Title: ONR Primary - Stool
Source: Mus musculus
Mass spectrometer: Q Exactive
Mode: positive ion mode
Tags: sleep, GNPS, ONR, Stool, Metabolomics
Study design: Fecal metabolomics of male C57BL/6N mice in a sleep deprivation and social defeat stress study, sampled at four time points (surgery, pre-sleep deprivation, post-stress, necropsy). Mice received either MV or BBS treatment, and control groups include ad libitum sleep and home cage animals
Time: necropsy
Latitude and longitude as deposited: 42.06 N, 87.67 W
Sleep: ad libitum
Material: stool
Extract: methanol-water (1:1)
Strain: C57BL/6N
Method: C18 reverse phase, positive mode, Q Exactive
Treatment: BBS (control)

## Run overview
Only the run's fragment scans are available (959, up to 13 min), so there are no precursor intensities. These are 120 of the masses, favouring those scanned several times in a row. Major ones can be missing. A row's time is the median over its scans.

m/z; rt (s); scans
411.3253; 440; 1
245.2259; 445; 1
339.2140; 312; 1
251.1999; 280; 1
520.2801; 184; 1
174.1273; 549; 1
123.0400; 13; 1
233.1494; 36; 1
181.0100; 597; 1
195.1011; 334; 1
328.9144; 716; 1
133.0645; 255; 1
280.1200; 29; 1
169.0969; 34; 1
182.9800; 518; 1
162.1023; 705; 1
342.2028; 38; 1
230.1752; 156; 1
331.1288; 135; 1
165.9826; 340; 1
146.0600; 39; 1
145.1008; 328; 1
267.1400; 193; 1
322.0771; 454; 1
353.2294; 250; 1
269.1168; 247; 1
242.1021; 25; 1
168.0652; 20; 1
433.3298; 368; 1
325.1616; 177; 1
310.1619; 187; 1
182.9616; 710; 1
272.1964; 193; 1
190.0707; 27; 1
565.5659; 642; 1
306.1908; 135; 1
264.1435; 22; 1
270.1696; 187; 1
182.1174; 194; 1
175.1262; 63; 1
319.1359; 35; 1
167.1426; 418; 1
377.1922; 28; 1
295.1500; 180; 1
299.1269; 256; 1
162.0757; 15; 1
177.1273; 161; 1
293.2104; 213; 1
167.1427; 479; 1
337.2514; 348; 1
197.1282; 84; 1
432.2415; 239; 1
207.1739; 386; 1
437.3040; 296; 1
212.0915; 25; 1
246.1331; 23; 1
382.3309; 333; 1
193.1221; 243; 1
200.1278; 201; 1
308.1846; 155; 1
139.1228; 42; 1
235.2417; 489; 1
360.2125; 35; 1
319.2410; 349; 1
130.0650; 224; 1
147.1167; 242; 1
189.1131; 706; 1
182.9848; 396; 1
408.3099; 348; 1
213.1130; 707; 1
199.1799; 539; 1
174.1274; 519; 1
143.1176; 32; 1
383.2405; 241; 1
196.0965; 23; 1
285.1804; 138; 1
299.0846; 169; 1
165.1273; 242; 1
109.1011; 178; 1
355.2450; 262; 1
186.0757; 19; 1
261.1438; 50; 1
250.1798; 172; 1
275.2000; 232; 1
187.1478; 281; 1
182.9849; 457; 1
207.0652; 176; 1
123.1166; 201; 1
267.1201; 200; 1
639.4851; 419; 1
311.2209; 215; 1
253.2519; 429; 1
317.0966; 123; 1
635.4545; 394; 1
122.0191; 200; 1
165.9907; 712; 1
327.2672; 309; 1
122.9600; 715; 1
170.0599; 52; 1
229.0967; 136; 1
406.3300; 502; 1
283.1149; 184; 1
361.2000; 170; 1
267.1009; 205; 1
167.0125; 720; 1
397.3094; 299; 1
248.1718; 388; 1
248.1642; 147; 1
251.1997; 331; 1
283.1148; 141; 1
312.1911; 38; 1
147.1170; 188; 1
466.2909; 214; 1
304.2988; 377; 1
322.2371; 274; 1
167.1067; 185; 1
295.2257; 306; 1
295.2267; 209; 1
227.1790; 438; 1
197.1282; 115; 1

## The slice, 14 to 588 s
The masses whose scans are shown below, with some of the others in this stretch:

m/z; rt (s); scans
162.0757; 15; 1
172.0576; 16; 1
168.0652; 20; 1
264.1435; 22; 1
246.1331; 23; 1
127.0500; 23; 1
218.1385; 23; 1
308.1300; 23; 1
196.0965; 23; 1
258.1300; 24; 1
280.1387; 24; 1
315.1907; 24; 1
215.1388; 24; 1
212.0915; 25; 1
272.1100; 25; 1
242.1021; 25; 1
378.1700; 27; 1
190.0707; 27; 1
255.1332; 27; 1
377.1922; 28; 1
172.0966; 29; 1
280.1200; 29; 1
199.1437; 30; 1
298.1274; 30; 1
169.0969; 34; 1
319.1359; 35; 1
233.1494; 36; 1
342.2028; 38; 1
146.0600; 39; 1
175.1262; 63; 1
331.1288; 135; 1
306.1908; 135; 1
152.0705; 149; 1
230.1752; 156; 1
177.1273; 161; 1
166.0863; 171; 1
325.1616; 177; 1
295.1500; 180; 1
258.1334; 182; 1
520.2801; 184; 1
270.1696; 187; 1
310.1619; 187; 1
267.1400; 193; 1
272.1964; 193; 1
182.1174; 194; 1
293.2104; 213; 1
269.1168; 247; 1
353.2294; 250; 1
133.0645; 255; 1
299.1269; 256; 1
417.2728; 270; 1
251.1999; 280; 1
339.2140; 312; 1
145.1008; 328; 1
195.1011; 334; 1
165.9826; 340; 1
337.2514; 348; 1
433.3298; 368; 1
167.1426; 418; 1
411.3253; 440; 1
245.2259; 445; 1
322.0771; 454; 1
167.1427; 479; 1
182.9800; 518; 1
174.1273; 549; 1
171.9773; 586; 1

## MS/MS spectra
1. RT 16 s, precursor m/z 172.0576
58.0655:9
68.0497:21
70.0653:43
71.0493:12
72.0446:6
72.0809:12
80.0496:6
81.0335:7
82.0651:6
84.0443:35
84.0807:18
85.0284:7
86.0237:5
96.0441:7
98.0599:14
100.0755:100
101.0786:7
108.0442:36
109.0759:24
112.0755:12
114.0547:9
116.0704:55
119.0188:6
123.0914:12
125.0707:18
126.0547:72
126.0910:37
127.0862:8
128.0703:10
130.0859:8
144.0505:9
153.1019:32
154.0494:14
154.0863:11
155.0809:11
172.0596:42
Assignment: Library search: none. Formula: undetermined. Fragments with one fitting formula: 116.0704 C5H10NO2+, 100.0755 C5H10NO+, 72.0809 C4H10N+, 71.0493 C4H7O+, 70.0653 C4H8N+. Possible markers: 70.0653 (proline immonium).

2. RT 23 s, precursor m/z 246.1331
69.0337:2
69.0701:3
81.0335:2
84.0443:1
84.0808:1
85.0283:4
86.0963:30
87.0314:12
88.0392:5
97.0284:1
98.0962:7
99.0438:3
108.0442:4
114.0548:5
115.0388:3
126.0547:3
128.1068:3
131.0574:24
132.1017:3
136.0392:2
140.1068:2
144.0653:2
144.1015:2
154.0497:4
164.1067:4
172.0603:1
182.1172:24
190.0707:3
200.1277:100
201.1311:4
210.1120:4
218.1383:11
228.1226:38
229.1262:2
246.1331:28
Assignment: Composition C11H20NO5+; not identified further. Likely class: Carboxylic acids and derivatives.

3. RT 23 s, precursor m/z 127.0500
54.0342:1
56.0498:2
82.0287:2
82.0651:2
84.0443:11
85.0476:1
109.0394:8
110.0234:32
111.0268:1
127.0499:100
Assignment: [M+H]+ of Thymine (C5H6N2O2); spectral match. Cc1c[nH]c(=O)[nH]c1=O A positional isomer or stereoisomer could give the same spectrum. Belongs to Organoheterocyclic compounds / Diazines.

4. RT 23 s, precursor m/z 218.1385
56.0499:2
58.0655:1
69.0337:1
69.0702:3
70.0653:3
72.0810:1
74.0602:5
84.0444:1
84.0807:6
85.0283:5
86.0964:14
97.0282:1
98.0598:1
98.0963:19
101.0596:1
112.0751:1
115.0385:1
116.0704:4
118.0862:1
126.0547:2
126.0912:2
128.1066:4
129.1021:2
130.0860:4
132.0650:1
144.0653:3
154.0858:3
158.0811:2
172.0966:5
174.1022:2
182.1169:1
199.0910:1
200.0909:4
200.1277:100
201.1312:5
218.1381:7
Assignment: Composition C10H20NO4+; not identified further.

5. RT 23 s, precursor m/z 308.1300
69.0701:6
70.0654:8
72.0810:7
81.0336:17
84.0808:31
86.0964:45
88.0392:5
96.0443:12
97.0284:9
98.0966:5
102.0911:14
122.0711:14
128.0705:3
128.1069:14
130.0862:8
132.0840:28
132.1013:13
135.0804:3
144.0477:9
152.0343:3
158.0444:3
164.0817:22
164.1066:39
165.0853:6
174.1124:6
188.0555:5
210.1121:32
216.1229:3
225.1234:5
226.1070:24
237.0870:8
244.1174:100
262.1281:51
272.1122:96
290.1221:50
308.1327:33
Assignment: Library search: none. Formula: undetermined. Fragments with one fitting formula: 164.1066 C10H14NO+, 128.1069 C7H14NO+, 86.0964 C5H12N+, 84.0808 C5H10N+, 81.0336 C5H5O+. Possible markers: 86.0964 (leucine or isoleucine immonium), 84.0808 (lysine or pipecolate immonium).

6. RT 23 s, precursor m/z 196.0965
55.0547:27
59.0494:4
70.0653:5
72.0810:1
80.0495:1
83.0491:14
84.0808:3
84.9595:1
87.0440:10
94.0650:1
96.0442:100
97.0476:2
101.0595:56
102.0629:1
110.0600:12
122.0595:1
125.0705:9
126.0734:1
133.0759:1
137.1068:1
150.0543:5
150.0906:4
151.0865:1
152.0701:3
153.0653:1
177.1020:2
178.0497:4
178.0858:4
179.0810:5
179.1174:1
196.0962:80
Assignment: Composition C10H14NO3+; not identified further.
Ranked candidates for C10H13NO3 [M+H]+: 5-(4-oxo-1-pyridinyl)pentanoic acid, O=C(O)CCCCn1ccc(=O)cc1, p=14% | O=C([O-])CCCC[n+]1cccc(O)c1 (in silico), p=3% | other, p=83%

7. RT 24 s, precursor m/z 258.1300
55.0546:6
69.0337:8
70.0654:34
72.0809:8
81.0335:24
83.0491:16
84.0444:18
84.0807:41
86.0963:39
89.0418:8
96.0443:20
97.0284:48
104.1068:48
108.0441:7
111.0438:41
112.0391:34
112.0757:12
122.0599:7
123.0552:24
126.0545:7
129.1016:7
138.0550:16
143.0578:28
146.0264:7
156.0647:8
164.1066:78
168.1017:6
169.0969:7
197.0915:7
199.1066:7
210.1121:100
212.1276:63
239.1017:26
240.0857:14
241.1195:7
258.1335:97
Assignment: Ion formula probably C12H20NO5+.

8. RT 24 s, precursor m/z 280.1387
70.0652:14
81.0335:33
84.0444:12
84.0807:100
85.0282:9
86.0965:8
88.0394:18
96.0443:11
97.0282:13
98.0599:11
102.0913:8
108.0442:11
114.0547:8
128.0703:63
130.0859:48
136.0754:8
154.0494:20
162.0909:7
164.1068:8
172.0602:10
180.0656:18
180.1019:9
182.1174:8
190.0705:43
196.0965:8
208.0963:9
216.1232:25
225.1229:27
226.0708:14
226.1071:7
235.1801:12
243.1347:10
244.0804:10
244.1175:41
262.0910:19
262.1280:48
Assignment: Likely formula C11H21NO7 ([M+H]+, ion C11H22NO7+).
Ranked candidates for C11H21NO7 [M+H]+: CC(C)C(NC(C=O)C(O)C(O)C(O)CO)C(=O)O, p=9% | CC(C)C(NCC(=O)C(O)C(O)C(O)CO)C(=O)O, p=9% | O=C(O)CCCCNCC(=O)C(O)C(O)C(O)CO, p=3% | N-(1-deoxy-fructopyranos-1-yl)-valine betaine, CC(C)C(NCC1(O)OCC(O)C(O)C1O)C(=O)O, p=3% | other, p=76%

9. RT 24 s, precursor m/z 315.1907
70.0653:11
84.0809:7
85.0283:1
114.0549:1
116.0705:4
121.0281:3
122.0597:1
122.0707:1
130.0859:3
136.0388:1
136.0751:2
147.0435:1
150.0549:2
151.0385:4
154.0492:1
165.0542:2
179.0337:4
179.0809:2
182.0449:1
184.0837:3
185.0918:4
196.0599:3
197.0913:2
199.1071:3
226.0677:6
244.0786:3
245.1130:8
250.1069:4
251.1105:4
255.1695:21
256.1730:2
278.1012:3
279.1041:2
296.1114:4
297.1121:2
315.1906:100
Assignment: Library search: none. Ranked ion formulas (unconfirmed): C15H27N2O5+, score 0.21. Neutral losses: C2H4O2 to 255.1695. Fragments with one fitting formula: 130.0859 C6H12NO2+, 116.0705 C5H10NO2+, 114.0549 C5H8NO2+, 84.0809 C5H10N+, 70.0653 C4H8N+. Possible markers: 84.0809 (lysine or pipecolate immonium), 70.0653 (proline immonium).

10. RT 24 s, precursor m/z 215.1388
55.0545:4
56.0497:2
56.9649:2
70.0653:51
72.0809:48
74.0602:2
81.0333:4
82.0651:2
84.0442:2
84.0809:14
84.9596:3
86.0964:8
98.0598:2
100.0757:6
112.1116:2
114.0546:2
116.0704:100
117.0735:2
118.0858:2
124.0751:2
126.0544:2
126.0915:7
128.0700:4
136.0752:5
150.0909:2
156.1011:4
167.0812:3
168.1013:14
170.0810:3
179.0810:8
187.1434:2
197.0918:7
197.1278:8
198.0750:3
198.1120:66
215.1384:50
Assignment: Likely formula C10H18N2O3 ([M+H]+, ion C10H19N2O3+). Likely class: Carboxylic acids and derivatives.
Ranked candidates for C10H18N2O3 [M+H]+: 1-(5-aminopentanoyl)pyrrolidine-2-carboxylic acid, NCCCCC(=O)N1CCCC1C(=O)O (in silico), p=19% | other, p=81%

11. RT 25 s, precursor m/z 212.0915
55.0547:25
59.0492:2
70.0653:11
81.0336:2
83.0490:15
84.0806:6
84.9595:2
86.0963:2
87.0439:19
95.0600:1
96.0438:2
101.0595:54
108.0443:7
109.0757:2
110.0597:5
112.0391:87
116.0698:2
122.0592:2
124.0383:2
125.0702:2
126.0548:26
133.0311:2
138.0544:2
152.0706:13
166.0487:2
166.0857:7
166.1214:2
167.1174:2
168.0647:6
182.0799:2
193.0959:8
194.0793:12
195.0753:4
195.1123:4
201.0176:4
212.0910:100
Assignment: Likely formula C10H13NO4 ([M+H]+, ion C10H14NO4+).

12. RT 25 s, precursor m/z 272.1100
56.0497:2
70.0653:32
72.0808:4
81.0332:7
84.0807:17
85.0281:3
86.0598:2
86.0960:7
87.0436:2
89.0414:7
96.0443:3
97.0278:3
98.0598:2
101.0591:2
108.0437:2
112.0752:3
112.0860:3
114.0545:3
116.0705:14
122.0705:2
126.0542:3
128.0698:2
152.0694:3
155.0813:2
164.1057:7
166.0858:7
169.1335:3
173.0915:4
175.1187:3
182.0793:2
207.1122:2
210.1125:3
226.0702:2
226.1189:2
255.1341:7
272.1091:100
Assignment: Composition C10H19NNaO6+; not identified further. Another ion of the same compound would help confirm this.

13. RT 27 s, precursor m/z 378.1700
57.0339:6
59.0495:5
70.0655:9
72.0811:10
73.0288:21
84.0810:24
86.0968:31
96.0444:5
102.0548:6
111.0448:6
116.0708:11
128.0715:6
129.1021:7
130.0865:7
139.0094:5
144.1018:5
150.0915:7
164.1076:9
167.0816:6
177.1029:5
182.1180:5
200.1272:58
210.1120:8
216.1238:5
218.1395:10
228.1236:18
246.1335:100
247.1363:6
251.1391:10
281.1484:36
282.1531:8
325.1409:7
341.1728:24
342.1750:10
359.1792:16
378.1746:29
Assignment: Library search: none. Formula: undetermined. Fragments with one fitting formula: 116.0708 C5H10NO2+, 86.0968 C5H12N+, 84.0810 C5H10N+, 73.0288 C3H5O2+, 72.0811 C4H10N+. Possible markers: 86.0968 (leucine or isoleucine immonium), 84.0810 (lysine or pipecolate immonium).

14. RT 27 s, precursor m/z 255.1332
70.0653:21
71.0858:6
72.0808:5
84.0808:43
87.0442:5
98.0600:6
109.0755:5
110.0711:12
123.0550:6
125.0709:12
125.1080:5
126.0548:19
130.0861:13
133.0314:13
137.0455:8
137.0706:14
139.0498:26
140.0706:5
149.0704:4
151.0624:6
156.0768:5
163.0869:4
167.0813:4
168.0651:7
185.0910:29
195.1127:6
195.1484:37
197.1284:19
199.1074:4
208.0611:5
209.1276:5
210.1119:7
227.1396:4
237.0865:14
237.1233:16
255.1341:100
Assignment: Ion formula probably C12H19N2O4+. Likely class: Carboxylic acids and derivatives.

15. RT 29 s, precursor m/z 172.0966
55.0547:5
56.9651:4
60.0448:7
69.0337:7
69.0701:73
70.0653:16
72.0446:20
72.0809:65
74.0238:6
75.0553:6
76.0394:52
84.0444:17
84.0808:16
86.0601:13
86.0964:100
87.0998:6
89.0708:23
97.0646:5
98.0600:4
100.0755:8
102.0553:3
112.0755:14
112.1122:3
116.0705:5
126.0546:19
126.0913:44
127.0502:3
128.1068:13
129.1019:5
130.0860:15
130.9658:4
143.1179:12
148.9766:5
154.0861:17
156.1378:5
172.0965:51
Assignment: Composition C8H14NO3+; not identified further. Likely class: Carboxylic acids and derivatives.

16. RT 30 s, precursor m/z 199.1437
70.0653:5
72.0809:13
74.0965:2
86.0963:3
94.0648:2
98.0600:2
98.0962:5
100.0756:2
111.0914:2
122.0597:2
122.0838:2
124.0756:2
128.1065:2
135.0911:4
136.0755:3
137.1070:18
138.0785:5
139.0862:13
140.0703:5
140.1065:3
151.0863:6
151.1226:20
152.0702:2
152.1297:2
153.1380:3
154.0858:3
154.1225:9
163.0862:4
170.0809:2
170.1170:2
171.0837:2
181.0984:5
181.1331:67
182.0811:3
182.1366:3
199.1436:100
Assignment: Composition C10H19N2O2+; not identified further.

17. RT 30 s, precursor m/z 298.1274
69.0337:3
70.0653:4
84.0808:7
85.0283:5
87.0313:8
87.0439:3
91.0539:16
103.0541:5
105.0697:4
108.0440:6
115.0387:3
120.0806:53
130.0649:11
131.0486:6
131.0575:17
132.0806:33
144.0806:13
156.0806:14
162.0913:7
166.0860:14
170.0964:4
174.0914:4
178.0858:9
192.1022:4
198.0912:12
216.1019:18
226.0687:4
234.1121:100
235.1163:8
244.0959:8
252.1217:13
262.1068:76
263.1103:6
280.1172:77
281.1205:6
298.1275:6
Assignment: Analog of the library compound (O=CC(NC(Cc1ccccc1)C(=O)O)C(O)C(O)C(O)CO); mass difference -30.0106, -CH2O. Formula C14H19NO6, [M+H]+. The link is tentative.

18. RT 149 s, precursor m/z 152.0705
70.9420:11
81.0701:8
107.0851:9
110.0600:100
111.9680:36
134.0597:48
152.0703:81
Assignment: Ion formula probably C8H10NO2+. This spectrum alone may not be enough to confirm it.
Ranked candidates for C8H9NO2 [M+H]+: Acetaminophen, CC(=O)Nc1ccc(O)cc1, p=47% | 2-Acetamidophenol, CC(=O)Nc1ccccc1O, p=3% | other, p=50%

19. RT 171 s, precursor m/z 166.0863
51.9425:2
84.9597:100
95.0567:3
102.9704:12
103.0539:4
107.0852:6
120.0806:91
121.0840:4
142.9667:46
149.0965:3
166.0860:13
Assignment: Composition C9H12NO2+; not identified further. Much of the strong signal is not assigned to this ion.

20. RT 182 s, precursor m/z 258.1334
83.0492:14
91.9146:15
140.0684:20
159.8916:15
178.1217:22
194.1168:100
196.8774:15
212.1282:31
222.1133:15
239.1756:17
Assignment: Ion formula probably C12H20NO5+.

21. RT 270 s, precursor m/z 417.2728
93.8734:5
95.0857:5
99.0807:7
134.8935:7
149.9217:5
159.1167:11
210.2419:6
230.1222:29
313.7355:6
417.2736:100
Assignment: Composition C22H38N2NaO4+; not identified further. Another ion of the same compound would help confirm this.

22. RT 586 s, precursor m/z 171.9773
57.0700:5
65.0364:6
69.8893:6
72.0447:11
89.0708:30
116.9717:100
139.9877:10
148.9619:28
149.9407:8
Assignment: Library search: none. Formula: undetermined.

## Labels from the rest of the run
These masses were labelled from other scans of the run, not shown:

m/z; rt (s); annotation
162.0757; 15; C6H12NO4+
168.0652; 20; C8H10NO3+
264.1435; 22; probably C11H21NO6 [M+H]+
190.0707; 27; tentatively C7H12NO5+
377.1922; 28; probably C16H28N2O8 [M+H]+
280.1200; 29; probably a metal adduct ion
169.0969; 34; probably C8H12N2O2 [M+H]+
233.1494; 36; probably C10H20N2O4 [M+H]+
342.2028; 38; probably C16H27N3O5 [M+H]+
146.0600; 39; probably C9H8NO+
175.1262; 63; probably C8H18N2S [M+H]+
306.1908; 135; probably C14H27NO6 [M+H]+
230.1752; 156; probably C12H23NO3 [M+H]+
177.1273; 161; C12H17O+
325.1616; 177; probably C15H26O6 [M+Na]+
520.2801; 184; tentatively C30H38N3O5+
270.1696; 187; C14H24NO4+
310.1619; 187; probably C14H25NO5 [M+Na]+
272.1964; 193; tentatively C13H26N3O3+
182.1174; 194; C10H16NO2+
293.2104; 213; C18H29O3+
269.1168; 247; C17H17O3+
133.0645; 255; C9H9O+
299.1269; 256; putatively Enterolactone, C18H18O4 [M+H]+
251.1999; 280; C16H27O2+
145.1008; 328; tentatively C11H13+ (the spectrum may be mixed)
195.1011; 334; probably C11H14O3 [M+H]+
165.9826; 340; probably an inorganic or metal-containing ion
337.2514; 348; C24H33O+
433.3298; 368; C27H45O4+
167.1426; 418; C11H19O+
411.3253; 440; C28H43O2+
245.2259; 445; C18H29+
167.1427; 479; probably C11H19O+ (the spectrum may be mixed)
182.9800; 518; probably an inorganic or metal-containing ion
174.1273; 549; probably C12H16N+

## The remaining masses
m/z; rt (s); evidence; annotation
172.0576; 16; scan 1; unlabelled
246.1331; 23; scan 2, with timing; probably [M+H-H2O]+ of the molecule that gives 264.1435 (C11H21NO6)
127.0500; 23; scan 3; putatively Thymine, C5H6N2O2 [M+H]+
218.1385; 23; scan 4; C10H20NO4+
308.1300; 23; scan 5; unlabelled
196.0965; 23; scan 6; C10H14NO3+
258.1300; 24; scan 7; tentatively C12H20NO5+
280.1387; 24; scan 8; probably C11H21NO7 [M+H]+
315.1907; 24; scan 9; unlabelled
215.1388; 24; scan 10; probably C10H18N2O3 [M+H]+
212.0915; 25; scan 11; probably C10H13NO4 [M+H]+
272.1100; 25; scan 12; probably C10H19NNaO6+
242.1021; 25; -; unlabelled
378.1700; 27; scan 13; unlabelled
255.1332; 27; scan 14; tentatively C12H19N2O4+
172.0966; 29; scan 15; C8H14NO3+
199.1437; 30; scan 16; C10H19N2O2+
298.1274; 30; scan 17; probably C14H19NO6 [M+H]+
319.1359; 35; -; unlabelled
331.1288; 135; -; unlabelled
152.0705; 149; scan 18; tentatively C8H10NO2+
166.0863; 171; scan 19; probably C9H12NO2+ (the spectrum may be mixed)
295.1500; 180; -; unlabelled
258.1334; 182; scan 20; tentatively C12H20NO5+
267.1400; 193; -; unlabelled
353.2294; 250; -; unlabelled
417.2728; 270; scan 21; probably C22H38N2NaO4+
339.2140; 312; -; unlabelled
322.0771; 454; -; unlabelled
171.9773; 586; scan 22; unlabelled

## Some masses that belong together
- At 22 s, 2 masses probably come from one molecule, C11H21NO6: 264.1435 [M+H]+ and 246.1331 [M+H-H2O]+.